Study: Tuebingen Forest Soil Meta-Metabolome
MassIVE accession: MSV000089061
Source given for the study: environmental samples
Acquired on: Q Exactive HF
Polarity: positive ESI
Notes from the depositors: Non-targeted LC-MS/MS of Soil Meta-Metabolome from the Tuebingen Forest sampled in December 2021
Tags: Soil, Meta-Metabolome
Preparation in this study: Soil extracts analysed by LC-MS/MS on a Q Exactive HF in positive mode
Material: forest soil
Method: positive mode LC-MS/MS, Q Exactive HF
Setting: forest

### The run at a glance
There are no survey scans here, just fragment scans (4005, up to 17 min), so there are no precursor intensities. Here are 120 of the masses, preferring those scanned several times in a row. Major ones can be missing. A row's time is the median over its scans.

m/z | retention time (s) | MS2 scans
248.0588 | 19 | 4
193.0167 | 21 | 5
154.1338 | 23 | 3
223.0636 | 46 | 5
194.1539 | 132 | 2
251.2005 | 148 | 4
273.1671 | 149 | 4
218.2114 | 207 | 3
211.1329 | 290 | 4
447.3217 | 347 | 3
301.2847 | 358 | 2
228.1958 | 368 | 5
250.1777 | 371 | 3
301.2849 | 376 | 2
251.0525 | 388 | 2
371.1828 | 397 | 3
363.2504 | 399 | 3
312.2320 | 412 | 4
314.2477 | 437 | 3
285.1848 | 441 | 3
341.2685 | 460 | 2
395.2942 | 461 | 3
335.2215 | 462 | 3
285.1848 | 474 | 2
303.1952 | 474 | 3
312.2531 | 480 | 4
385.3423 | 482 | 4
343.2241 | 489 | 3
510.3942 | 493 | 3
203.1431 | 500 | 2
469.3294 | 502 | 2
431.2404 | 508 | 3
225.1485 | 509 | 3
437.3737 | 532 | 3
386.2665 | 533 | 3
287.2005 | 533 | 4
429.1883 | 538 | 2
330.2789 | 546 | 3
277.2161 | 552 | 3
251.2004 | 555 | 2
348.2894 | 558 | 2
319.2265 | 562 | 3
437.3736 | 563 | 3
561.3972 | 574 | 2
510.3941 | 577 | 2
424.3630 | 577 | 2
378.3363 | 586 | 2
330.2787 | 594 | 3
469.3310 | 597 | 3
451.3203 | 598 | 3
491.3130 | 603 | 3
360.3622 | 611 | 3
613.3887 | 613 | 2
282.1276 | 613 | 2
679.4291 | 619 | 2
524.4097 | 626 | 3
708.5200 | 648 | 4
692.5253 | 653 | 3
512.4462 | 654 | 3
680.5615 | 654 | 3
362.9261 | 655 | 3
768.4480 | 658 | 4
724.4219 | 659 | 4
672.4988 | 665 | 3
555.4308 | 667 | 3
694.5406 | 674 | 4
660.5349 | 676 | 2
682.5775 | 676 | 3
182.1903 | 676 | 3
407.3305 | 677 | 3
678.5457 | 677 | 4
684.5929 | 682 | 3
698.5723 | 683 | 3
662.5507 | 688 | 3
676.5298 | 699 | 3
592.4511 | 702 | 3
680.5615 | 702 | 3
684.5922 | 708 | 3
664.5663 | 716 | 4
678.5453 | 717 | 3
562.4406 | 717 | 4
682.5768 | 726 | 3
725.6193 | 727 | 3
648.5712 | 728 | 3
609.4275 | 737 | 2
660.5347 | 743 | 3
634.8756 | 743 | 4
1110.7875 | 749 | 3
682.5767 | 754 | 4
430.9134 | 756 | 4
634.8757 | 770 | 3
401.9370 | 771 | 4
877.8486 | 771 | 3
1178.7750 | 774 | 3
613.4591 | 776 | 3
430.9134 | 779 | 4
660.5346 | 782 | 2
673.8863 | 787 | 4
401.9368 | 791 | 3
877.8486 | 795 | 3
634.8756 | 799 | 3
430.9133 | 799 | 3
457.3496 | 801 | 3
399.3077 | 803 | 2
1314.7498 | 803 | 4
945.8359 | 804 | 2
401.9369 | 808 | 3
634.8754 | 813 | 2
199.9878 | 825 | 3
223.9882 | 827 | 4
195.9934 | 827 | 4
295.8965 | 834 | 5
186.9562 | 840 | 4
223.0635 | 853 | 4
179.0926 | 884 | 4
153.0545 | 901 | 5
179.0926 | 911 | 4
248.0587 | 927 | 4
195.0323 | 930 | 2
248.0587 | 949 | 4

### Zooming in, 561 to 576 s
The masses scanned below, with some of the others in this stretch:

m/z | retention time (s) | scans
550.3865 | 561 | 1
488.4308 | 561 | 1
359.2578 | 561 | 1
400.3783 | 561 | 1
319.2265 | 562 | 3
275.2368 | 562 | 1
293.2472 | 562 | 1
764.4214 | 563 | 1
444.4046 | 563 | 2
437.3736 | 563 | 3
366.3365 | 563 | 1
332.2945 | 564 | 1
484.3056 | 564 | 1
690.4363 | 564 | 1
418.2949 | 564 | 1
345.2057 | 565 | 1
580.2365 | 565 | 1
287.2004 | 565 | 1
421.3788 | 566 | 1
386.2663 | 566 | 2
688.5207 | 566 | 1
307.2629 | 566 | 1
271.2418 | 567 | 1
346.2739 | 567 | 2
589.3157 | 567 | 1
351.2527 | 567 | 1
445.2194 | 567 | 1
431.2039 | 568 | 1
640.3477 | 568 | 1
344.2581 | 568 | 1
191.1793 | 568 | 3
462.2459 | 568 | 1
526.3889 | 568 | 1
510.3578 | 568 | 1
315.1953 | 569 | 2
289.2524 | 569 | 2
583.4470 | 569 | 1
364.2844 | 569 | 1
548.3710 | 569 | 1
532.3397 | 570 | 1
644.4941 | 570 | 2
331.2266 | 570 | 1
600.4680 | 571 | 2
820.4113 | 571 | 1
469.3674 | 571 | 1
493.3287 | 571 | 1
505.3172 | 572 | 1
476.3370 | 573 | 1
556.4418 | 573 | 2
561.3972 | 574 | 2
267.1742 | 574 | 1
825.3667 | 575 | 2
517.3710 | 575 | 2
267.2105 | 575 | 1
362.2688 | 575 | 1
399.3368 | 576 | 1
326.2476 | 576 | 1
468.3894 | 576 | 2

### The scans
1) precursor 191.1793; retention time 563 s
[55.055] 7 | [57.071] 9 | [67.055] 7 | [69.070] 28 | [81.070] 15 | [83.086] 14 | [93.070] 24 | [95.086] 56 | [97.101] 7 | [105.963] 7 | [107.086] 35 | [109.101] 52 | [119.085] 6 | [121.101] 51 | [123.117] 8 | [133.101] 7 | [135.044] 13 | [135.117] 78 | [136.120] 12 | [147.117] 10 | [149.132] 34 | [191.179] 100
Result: The ion is C14H23+. Estimated probability 1.00.
Peak assignments: m/z 55.055 C4H7+ loss of C10H16; m/z 57.071 C4H9+ loss of C10H14; m/z 67.055 C5H7+ loss of C9H16; m/z 69.070 C5H9+ loss of C9H14; m/z 81.070 C6H9+ loss of C8H14; m/z 83.086 C6H11+ loss of C8H12; m/z 93.070 C7H9+ loss of C7H14; m/z 95.086 C7H11+ loss of C7H12; m/z 97.101 C7H13+ loss of C7H10; m/z 107.086 C8H11+ loss of C6H12; m/z 109.101 C8H13+ loss of C6H10; m/z 119.085 C9H11+ loss of C5H12; m/z 123.117 C9H15+ loss of C5H8; m/z 147.117 C11H15+ loss of C3H8; m/z 149.132 C11H17+ loss of C3H6; m/z 191.179 precursor

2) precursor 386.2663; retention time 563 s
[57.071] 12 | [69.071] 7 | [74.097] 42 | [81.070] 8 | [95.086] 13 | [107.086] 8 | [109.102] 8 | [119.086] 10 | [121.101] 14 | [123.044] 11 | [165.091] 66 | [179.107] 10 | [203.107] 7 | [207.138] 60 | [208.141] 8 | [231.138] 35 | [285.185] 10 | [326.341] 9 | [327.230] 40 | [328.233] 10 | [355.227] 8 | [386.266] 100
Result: Low-mass fragments fit 123.044 C7H7O2+, 119.086 C9H11+, 107.086 C8H11+, 95.086 C7H11+, 81.070 C6H9+.

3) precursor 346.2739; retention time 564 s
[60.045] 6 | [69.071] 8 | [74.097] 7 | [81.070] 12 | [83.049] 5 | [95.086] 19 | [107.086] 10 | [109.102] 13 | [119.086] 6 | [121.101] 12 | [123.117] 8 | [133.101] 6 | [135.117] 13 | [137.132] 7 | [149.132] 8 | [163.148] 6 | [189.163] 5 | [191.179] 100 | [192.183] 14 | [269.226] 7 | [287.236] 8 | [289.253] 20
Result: Ion formula probably C22H36NO2+. Estimated probability 0.79.
Peak assignments: m/z 60.045 C2H6NO+; m/z 69.071 C5H9+; m/z 74.097 C4H12N+; m/z 81.070 C6H9+; m/z 83.049 C5H7O+; m/z 95.086 C7H11+; m/z 107.086 C8H11+; m/z 109.102 C8H13+; m/z 119.086 C9H11+; m/z 123.117 C9H15+; m/z 137.132 C10H17+; m/z 149.132 C11H17+ loss of C11H19NO2; m/z 163.148 C12H19+ loss of C10H17NO2; m/z 189.163 C14H21+ loss of C8H15NO2; m/z 191.179 C14H23+ loss of C8H13NO2; m/z 269.226 C20H29+ loss of C2H7NO2; m/z 287.236 C20H31O+ loss of C2H5NO; m/z 289.253 C20H33O+ loss of C2H3NO

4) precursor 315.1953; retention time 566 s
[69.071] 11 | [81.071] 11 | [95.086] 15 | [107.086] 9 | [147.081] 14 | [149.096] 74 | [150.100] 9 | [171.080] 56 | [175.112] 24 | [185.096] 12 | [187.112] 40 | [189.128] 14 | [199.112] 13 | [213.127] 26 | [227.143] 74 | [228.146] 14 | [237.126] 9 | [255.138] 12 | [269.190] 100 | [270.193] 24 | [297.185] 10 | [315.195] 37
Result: The ion is C20H27O3+. Estimated probability 1.00.
Peak assignments: m/z 69.071 C5H9+; m/z 81.071 C6H9+; m/z 95.086 C7H11+; m/z 107.086 C8H11+; m/z 147.081 C10H11O+ loss of C10H16O2; m/z 149.096 C10H13O+ loss of C10H14O2; m/z 171.080 C12H11O+ loss of C8H16O2; m/z 175.112 C12H15O+ loss of C8H12O2; m/z 185.096 C13H13O+ loss of C7H14O2; m/z 187.112 C13H15O+ loss of C7H12O2; m/z 189.128 C13H17O+ loss of C7H10O2; m/z 199.112 C14H15O+ loss of C6H12O2; m/z 213.127 C15H17O+ loss of C5H10O2; m/z 227.143 C16H19O+ loss of C4H8O2; m/z 255.138 C17H19O2+ loss of C3H8O; m/z 269.190 C19H25O+ loss of CH2O2; m/z 297.185 C20H25O2+ loss of H2O; m/z 315.195 precursor

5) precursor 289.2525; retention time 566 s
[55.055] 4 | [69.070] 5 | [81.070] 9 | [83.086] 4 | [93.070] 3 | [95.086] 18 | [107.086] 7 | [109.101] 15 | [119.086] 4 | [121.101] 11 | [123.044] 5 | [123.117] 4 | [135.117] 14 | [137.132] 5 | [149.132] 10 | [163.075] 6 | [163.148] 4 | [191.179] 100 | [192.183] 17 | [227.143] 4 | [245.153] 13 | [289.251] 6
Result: The ion is C20H33O+. Estimated probability 1.00.
Peak assignments: m/z 69.070 C5H9+; m/z 81.070 C6H9+; m/z 95.086 C7H11+ loss of C13H22O; m/z 107.086 C8H11+ loss of C12H22O; m/z 109.101 C8H13+ loss of C12H20O; m/z 123.117 C9H15+ loss of C11H18O; m/z 137.132 C10H17+ loss of C10H16O; m/z 149.132 C11H17+ loss of C9H16O; m/z 191.179 C14H23+ loss of C6H10O; m/z 289.251 precursor

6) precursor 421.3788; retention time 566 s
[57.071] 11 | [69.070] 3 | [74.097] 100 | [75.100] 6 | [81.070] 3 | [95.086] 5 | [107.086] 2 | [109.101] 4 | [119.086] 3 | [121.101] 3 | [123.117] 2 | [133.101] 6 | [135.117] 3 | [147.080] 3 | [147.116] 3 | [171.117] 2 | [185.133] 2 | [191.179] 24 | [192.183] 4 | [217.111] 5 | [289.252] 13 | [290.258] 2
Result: Candidate ion formulas, none certain: C26H49N2O2+, score 0.71. If right, neutral C26H48N2O2, [M+H]+. If C26H49N2O2+: peaks explained: 289.252 C20H33O+, 191.179 C14H23+, 95.086 C7H11+, 74.097 C4H12N+, 57.071 C4H9+.

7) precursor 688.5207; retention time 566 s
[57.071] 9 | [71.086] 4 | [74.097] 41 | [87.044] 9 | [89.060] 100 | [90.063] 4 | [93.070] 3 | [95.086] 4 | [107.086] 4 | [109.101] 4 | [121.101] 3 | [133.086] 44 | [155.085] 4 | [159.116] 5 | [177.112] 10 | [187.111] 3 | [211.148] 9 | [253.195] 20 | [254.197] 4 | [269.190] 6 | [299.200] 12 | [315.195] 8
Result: Ion formula probably C34H74NO12+. Estimated probability 0.65.
Peak assignments: m/z 57.071 C4H9+; m/z 87.044 C4H7O2+; m/z 89.060 C4H9O2+; m/z 109.101 C8H13+; m/z 155.085 C12H11+; m/z 159.116 C12H15+; m/z 177.112 C8H17O4+; m/z 211.148 C16H19+; m/z 253.195 C19H25+; m/z 269.190 C19H25O+

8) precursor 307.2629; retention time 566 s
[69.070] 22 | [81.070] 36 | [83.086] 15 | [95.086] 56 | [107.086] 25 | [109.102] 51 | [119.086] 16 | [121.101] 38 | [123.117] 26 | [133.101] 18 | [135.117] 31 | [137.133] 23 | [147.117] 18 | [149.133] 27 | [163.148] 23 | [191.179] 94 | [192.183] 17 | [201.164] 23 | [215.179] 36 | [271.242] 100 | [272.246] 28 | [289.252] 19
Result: Ion C20H35O2+, likely [M+H]+ of C20H34O2; structure open. Estimated probability 0.78.
Peak assignments: m/z 69.070 C5H9+; m/z 81.070 C6H9+; m/z 83.086 C6H11+; m/z 95.086 C7H11+; m/z 107.086 C8H11+; m/z 109.102 C8H13+ loss of C12H22O2; m/z 119.086 C9H11+ loss of C11H24O2; m/z 123.117 C9H15+ loss of C11H20O2; m/z 137.133 C10H17+ loss of C10H18O2; m/z 147.117 C11H15+ loss of C9H20O2; m/z 149.133 C11H17+ loss of C9H18O2; m/z 163.148 C12H19+ loss of C8H16O2; m/z 191.179 C14H23+ loss of C6H12O2; m/z 271.242 C20H31+ loss of 2 H2O

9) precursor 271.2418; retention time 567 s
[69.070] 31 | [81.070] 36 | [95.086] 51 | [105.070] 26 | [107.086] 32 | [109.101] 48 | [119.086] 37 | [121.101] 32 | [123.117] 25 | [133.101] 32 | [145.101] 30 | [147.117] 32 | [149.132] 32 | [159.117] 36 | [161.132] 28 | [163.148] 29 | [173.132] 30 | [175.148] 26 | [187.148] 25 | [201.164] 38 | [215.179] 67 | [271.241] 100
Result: Elutes with scan 8, and together they fit one molecule, C20H34O2, as [M+H]+ there and [M+H-2H2O]+ here. The ion is then C20H31+.
Peak assignments: m/z 69.070 C5H9+; m/z 81.070 C6H9+ loss of C14H22; m/z 95.086 C7H11+ loss of C13H20; m/z 105.070 C8H9+ loss of C12H22; m/z 107.086 C8H11+ loss of C12H20; m/z 109.101 C8H13+ loss of C12H18; m/z 119.086 C9H11+ loss of C11H20; m/z 123.117 C9H15+ loss of C11H16; m/z 145.101 C11H13+ loss of C9H18; m/z 147.117 C11H15+ loss of C9H16; m/z 149.132 C11H17+ loss of C9H14; m/z 159.117 C12H15+ loss of C8H16; m/z 161.132 C12H17+ loss of C8H14; m/z 163.148 C12H19+ loss of C8H12; m/z 173.132 C13H17+ loss of C7H14; m/z 175.148 C13H19+ loss of C7H12; m/z 187.148 C14H19+ loss of C6H12; m/z 201.164 C15H21+ loss of C5H10; m/z 215.179 C16H23+ loss of C4H8; m/z 271.241 precursor

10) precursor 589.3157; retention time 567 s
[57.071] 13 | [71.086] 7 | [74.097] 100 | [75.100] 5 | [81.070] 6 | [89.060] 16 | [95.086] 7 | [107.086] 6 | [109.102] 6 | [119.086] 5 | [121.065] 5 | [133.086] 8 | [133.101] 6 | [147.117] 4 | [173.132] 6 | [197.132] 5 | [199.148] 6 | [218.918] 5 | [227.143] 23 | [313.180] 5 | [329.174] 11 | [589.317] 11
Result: Low-mass fragments fit 173.132 C13H17+, 109.102 C8H13+, 107.086 C8H11+, 89.060 C4H9O2+, 71.086 C5H11+.

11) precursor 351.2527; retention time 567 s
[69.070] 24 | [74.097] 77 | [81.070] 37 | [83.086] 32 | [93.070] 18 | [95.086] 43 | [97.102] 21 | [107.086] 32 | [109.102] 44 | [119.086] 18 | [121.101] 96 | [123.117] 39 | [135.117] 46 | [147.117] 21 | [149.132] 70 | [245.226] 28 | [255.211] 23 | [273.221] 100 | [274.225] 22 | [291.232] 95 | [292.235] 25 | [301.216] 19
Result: Ion C21H35O4+, likely [M+H]+ of C21H34O4; structure open. Estimated probability 0.97.
Peak assignments: m/z 69.070 C5H9+; m/z 81.070 C6H9+; m/z 83.086 C6H11+; m/z 93.070 C7H9+; m/z 95.086 C7H11+; m/z 97.102 C7H13+; m/z 107.086 C8H11+; m/z 109.102 C8H13+; m/z 119.086 C9H11+; m/z 123.117 C9H15+; m/z 147.117 C11H15+; m/z 149.132 C11H17+; m/z 245.226 C18H29+ loss of C3H6O4; m/z 255.211 C19H27+; m/z 273.221 C19H29O+ loss of C2H6O3; m/z 291.232 C19H31O2+ loss of C2H4O2; m/z 301.216 C20H29O2+

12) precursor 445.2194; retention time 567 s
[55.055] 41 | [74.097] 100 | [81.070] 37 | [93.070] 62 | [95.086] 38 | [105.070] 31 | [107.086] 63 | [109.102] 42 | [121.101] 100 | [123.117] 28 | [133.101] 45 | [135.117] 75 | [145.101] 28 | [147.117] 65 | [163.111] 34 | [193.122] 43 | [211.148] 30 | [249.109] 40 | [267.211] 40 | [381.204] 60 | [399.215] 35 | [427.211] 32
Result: Mass differences fit H2O to 427.211, CH2O2 to 399.215, CH2O2 + H2O to 381.204. Low-mass fragments fit 163.111 C11H15O+, 147.117 C11H15+, 145.101 C11H13+, 123.117 C9H15+, 109.102 C8H13+, 107.086 C8H11+, 105.070 C8H9+, 95.086 C7H11+, 93.070 C7H9+, 81.070 C6H9+.

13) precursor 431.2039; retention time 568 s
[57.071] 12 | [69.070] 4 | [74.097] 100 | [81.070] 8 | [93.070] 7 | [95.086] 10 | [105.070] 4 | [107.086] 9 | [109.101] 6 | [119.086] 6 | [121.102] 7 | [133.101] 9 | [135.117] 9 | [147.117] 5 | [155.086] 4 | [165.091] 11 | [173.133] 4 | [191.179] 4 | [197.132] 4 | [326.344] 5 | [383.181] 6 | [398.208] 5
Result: The ion is C22H32NaO7+. This scan alone may not settle the call. Some main peaks are unassigned, so the spectrum may be mixed.

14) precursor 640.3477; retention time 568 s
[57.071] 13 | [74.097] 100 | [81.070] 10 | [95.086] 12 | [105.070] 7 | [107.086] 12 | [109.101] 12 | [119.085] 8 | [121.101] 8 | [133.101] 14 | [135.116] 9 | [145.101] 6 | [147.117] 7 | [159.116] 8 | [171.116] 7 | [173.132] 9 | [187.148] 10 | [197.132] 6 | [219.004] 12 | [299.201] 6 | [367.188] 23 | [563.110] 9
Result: Low-mass fragments fit 147.117 C11H15+, 119.085 C9H11+, 109.101 C8H13+, 107.086 C8H11+, 105.070 C8H9+, 95.086 C7H11+, 81.070 C6H9+.

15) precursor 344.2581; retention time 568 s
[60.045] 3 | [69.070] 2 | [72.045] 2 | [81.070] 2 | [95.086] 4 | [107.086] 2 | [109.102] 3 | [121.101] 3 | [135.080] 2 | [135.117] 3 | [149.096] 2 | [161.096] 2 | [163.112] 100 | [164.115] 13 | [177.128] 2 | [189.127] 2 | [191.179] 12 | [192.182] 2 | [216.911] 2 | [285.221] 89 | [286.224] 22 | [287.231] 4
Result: The ion is C22H34NO2+. Estimated probability 0.90.
Peak assignments: m/z 163.112 C11H15O+ loss of C11H19NO; m/z 191.179 C14H23+ loss of C8H11NO2; m/z 285.221 C20H29O+ loss of C2H5NO

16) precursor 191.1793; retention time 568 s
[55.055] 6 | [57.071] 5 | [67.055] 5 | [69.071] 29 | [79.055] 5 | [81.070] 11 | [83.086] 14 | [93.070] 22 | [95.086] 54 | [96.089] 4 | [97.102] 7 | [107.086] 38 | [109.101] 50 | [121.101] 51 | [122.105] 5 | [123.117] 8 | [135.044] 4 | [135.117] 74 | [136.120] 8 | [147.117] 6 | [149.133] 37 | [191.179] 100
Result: The ion is C14H23+. Possibly formed in the source. Estimated probability 1.00.
Peak assignments: m/z 55.055 C4H7+ loss of C10H16; m/z 57.071 C4H9+ loss of C10H14; m/z 67.055 C5H7+ loss of C9H16; m/z 69.071 C5H9+ loss of C9H14; m/z 79.055 C6H7+ loss of C8H16; m/z 81.070 C6H9+ loss of C8H14; m/z 83.086 C6H11+ loss of C8H12; m/z 93.070 C7H9+ loss of C7H14; m/z 95.086 C7H11+ loss of C7H12; m/z 97.102 C7H13+ loss of C7H10; m/z 107.086 C8H11+ loss of C6H12; m/z 109.101 C8H13+ loss of C6H10; m/z 123.117 C9H15+ loss of C5H8; m/z 147.117 C11H15+ loss of C3H8; m/z 149.133 C11H17+ loss of C3H6; m/z 191.179 precursor

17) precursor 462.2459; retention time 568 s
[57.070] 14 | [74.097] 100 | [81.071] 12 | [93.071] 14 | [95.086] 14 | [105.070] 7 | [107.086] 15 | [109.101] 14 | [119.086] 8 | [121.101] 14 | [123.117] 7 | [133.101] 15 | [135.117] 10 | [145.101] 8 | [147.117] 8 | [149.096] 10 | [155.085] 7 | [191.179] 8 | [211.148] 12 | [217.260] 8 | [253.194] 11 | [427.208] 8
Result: Low-mass fragments fit 155.085 C12H11+, 149.096 C10H13O+, 147.117 C11H15+, 145.101 C11H13+, 123.117 C9H15+, 119.086 C9H11+, 109.101 C8H13+, 107.086 C8H11+, 105.070 C8H9+, 95.086 C7H11+.

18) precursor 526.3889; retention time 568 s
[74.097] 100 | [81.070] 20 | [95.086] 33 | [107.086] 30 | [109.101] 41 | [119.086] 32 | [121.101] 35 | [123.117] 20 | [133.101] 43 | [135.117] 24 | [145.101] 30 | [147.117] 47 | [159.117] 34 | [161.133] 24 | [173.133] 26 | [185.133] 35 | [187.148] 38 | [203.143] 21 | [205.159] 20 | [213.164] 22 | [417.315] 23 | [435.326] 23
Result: The ion is C33H52NO4+. Estimated probability 0.99.
Peak assignments: m/z 74.097 C4H12N+; m/z 81.070 C6H9+; m/z 95.086 C7H11+; m/z 107.086 C8H11+; m/z 109.101 C8H13+; m/z 119.086 C9H11+; m/z 123.117 C9H15+; m/z 145.101 C11H13+; m/z 147.117 C11H15+; m/z 159.117 C12H15+; m/z 161.133 C12H17+; m/z 173.133 C13H17+; m/z 185.133 C14H17+; m/z 187.148 C14H19+; m/z 203.143 C14H19O+; m/z 205.159 C14H21O+; m/z 213.164 C16H21+; m/z 417.315 C30H41O+; m/z 435.326 C30H43O2+ loss of C3H9NO2

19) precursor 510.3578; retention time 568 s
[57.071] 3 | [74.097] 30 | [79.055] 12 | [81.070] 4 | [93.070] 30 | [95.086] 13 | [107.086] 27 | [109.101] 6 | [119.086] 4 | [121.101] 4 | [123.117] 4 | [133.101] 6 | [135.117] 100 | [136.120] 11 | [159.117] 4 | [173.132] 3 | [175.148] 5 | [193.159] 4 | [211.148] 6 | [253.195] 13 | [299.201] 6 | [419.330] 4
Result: Ion formula probably C32H48NO4+. Another ion of the same compound would help confirm this. Estimated probability 0.88.
Peak assignments: m/z 74.097 C4H12N+; m/z 79.055 C6H7+; m/z 81.070 C6H9+; m/z 93.070 C7H9+; m/z 95.086 C7H11+; m/z 107.086 C8H11+; m/z 109.101 C8H13+; m/z 119.086 C9H11+; m/z 159.117 C12H15+; m/z 175.148 C13H19+; m/z 211.148 C16H19+; m/z 253.195 C19H25+; m/z 299.201 C20H27O2+

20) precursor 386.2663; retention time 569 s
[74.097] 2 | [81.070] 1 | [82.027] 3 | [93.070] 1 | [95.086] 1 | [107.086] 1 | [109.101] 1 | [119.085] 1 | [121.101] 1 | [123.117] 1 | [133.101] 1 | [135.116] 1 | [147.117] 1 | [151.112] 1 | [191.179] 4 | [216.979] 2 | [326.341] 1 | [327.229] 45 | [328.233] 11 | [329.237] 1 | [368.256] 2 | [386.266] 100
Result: The ion is C22H37NNaO3+. Another ion of the same compound would help confirm this. Estimated probability 0.98.
Peak assignments: m/z 74.097 C4H12N+; m/z 82.027 C2H5NNaO+; m/z 191.179 C14H23+ loss of C8H14NNaO3; m/z 327.229 C20H32NaO2+ loss of C2H5NO; m/z 368.256 C22H35NNaO2+ loss of H2O; m/z 386.266 precursor

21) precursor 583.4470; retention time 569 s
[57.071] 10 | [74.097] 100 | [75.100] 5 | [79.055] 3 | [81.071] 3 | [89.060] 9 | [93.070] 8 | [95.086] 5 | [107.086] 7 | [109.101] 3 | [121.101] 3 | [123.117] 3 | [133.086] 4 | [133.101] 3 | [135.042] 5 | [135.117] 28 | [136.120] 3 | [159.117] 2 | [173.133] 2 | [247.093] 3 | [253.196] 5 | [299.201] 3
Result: Low-mass fragments fit 107.086 C8H11+, 93.070 C7H9+, 89.060 C4H9O2+.

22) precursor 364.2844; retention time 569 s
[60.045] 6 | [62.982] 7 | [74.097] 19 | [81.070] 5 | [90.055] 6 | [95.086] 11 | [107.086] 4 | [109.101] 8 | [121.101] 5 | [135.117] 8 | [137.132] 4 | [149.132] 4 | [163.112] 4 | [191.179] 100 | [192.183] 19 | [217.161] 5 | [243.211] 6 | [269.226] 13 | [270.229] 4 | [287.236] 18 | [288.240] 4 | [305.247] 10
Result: Ion C22H38NO3+, likely [M+NH4]+ of C22H34O3; structure open. Estimated probability 0.92.
Peak assignments: m/z 81.070 C6H9+; m/z 95.086 C7H11+; m/z 107.086 C8H11+; m/z 109.101 C8H13+; m/z 137.132 C10H17+; m/z 163.112 C11H15O+; m/z 191.179 C14H23+ loss of C8H15NO3; m/z 243.211 C18H27+ loss of C4H11NO3; m/z 269.226 C20H29+; m/z 287.236 C20H31O+ loss of C2H7NO2; m/z 305.247 C20H33O2+ loss of C2H5NO

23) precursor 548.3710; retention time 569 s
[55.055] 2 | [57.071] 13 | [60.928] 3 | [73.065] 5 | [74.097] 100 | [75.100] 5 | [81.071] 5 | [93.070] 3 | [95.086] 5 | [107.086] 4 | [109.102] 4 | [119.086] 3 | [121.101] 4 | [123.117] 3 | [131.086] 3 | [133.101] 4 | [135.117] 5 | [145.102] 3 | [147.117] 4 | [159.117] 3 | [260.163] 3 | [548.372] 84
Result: The ion is C33H51NNaO4+. Another ion of the same compound would help confirm this. Estimated probability 0.93.
Peak assignments: m/z 57.071 C4H9+; m/z 73.065 C4H9O+; m/z 74.097 C4H12N+; m/z 81.071 C6H9+; m/z 95.086 C7H11+; m/z 109.102 C8H13+; m/z 147.117 C11H15+; m/z 548.372 precursor

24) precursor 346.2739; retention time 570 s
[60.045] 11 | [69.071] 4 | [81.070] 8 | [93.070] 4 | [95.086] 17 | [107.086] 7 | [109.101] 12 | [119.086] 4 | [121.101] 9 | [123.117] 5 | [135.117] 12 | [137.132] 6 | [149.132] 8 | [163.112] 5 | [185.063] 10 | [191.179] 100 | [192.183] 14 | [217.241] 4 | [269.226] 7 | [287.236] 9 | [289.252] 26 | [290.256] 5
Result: Ion formula probably C22H36NO2+. Estimated probability 0.79.
Peak assignments: m/z 60.045 C2H6NO+; m/z 69.071 C5H9+; m/z 81.070 C6H9+; m/z 93.070 C7H9+; m/z 95.086 C7H11+; m/z 107.086 C8H11+; m/z 109.101 C8H13+; m/z 123.117 C9H15+; m/z 137.132 C10H17+; m/z 149.132 C11H17+ loss of C11H19NO2; m/z 163.112 C11H15O+ loss of C11H21NO; m/z 191.179 C14H23+ loss of C8H13NO2; m/z 269.226 C20H29+ loss of C2H7NO2; m/z 289.252 C20H33O+ loss of C2H3NO

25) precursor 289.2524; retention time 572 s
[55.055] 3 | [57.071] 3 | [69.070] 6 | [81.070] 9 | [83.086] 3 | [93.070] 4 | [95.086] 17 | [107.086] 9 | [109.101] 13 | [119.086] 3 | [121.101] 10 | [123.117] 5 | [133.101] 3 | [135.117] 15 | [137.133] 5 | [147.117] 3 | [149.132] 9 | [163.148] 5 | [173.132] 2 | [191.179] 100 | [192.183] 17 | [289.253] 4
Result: The ion is C20H33O+. Estimated probability 1.00.
Peak assignments: m/z 69.070 C5H9+; m/z 81.070 C6H9+; m/z 93.070 C7H9+ loss of C13H24O; m/z 95.086 C7H11+ loss of C13H22O; m/z 107.086 C8H11+ loss of C12H22O; m/z 109.101 C8H13+ loss of C12H20O; m/z 123.117 C9H15+ loss of C11H18O; m/z 137.133 C10H17+ loss of C10H16O; m/z 149.132 C11H17+ loss of C9H16O; m/z 163.148 C12H19+ loss of C8H14O; m/z 191.179 C14H23+ loss of C6H10O; m/z 289.253 precursor

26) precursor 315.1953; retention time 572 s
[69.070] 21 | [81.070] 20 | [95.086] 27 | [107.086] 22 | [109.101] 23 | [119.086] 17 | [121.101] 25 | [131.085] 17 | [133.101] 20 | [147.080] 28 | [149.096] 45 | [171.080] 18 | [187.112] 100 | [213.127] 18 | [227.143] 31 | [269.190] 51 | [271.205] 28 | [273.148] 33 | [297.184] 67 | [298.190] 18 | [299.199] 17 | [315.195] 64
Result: Ion C20H27O3+, likely [M+H]+ of C20H26O3; structure open. Estimated probability 0.72.
Ranked candidates for C20H26O3 [M+H]+: CC(C)c1ccc2c(c1)C(=O)CC1C(C)(C(=O)O)CCCC21C: 0.44; CC(C)c1ccc2c(c1)C(=O)CC1(C)C(C(=O)O)CCCC21C: 0.07; 12-Oxograndiflorenic acid, C=C1CC23CCC4C(C)(C(=O)O)CCCC4(C)C2=CC(=O)C1C3: 0.07; CC(C)c1cc2c(cc1O)C1(C)CCCC3(C)C(=O)OC(C2)C31: 0.06; CC(C)c1ccc2c(c1)CC(=O)C1C(C)(C(=O)O)CCCC21C: 0.05; something else: 0.31
Peak assignments: m/z 69.070 C5H9+; m/z 81.070 C6H9+; m/z 95.086 C7H11+; m/z 107.086 C8H11+; m/z 109.101 C8H13+; m/z 119.086 C9H11+ loss of C11H16O3; m/z 131.085 C10H11+ loss of C10H16O3; m/z 147.080 C10H11O+ loss of C10H16O2; m/z 149.096 C10H13O+ loss of C10H14O2; m/z 171.080 C12H11O+ loss of C8H16O2; m/z 187.112 C13H15O+ loss of C7H12O2; m/z 213.127 C15H17O+ loss of C5H10O2; m/z 227.143 C16H19O+ loss of C4H8O2; m/z 269.190 C19H25O+ loss of CH2O2; m/z 273.148 C17H21O3+ loss of C3H6; m/z 297.184 C20H25O2+ loss of H2O; m/z 315.195 precursor

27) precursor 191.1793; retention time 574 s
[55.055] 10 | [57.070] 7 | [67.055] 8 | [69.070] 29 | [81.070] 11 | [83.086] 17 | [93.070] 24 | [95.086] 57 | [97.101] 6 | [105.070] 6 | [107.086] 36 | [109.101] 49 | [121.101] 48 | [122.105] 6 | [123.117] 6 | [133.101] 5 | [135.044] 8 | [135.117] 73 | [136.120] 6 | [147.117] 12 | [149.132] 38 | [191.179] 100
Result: The ion is C14H23+. Estimated probability 1.00.
Peak assignments: m/z 55.055 C4H7+ loss of C10H16; m/z 57.070 C4H9+ loss of C10H14; m/z 67.055 C5H7+ loss of C9H16; m/z 69.070 C5H9+ loss of C9H14; m/z 81.070 C6H9+ loss of C8H14; m/z 83.086 C6H11+ loss of C8H12; m/z 93.070 C7H9+ loss of C7H14; m/z 95.086 C7H11+ loss of C7H12; m/z 97.101 C7H13+ loss of C7H10; m/z 105.070 C8H9+ loss of C6H14; m/z 107.086 C8H11+ loss of C6H12; m/z 109.101 C8H13+ loss of C6H10; m/z 123.117 C9H15+ loss of C5H8; m/z 147.117 C11H15+ loss of C3H8; m/z 149.132 C11H17+ loss of C3H6; m/z 191.179 precursor

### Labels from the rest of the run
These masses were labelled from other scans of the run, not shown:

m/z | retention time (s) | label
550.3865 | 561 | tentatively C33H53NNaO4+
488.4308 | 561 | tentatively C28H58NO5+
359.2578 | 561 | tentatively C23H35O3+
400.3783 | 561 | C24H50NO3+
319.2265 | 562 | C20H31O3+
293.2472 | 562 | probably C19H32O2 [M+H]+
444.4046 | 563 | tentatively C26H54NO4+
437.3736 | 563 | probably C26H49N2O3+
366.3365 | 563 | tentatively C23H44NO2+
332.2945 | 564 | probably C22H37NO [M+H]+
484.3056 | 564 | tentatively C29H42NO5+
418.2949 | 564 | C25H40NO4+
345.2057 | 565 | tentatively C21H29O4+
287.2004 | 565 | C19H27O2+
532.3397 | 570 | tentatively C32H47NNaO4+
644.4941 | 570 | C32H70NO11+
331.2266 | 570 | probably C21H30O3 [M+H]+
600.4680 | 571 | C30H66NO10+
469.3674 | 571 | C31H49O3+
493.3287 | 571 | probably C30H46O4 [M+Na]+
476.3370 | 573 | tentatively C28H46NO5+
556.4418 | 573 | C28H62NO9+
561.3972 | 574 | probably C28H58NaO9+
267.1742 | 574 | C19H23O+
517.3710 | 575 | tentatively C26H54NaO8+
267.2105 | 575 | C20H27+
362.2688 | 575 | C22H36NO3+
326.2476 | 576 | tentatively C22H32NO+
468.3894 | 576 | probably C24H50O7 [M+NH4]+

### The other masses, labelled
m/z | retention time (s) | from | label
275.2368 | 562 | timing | probably [M+H-H2O]+ of the molecule that gives 293.2472 (C19H32O2)
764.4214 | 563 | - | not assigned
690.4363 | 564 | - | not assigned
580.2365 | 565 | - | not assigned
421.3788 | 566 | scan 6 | not assigned
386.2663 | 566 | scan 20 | probably C22H37NNaO3+
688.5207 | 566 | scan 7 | tentatively C34H74NO12+
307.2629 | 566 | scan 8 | probably C20H34O2 [M+H]+
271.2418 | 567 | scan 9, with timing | probably [M+H-2H2O]+ of the molecule that gives 307.2629 (C20H34O2)
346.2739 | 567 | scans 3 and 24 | tentatively C22H36NO2+
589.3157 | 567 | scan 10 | not assigned
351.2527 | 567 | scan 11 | probably C21H34O4 [M+H]+
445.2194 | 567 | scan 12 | not assigned
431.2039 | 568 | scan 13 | probably C22H32NaO7+ (the spectrum may be mixed)
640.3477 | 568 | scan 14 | not assigned
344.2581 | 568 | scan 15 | C22H34NO2+
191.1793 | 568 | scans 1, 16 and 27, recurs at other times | C14H23+ (perhaps background, or a peak's tail)
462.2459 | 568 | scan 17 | not assigned
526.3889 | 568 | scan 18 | C33H52NO4+
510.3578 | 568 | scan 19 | tentatively C32H48NO4+
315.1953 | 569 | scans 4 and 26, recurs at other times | probably C20H26O3 [M+H]+ (perhaps background, or a peak's tail)
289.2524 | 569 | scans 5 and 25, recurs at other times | C20H33O+ (perhaps background, or a peak's tail)
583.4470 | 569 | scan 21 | not assigned
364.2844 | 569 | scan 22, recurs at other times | probably C22H34O3 [M+NH4]+ (perhaps background, or a peak's tail)
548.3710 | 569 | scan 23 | probably C33H51NNaO4+
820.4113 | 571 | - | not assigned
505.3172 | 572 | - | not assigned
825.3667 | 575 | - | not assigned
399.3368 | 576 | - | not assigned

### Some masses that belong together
- At 562 s, 2 masses probably come from one molecule, C19H32O2: 293.2472 [M+H]+ and 275.2368 [M+H-H2O]+.
- At 566 s, 2 masses probably come from one molecule, C20H34O2: 307.2629 [M+H]+ and 271.2418 [M+H-2H2O]+.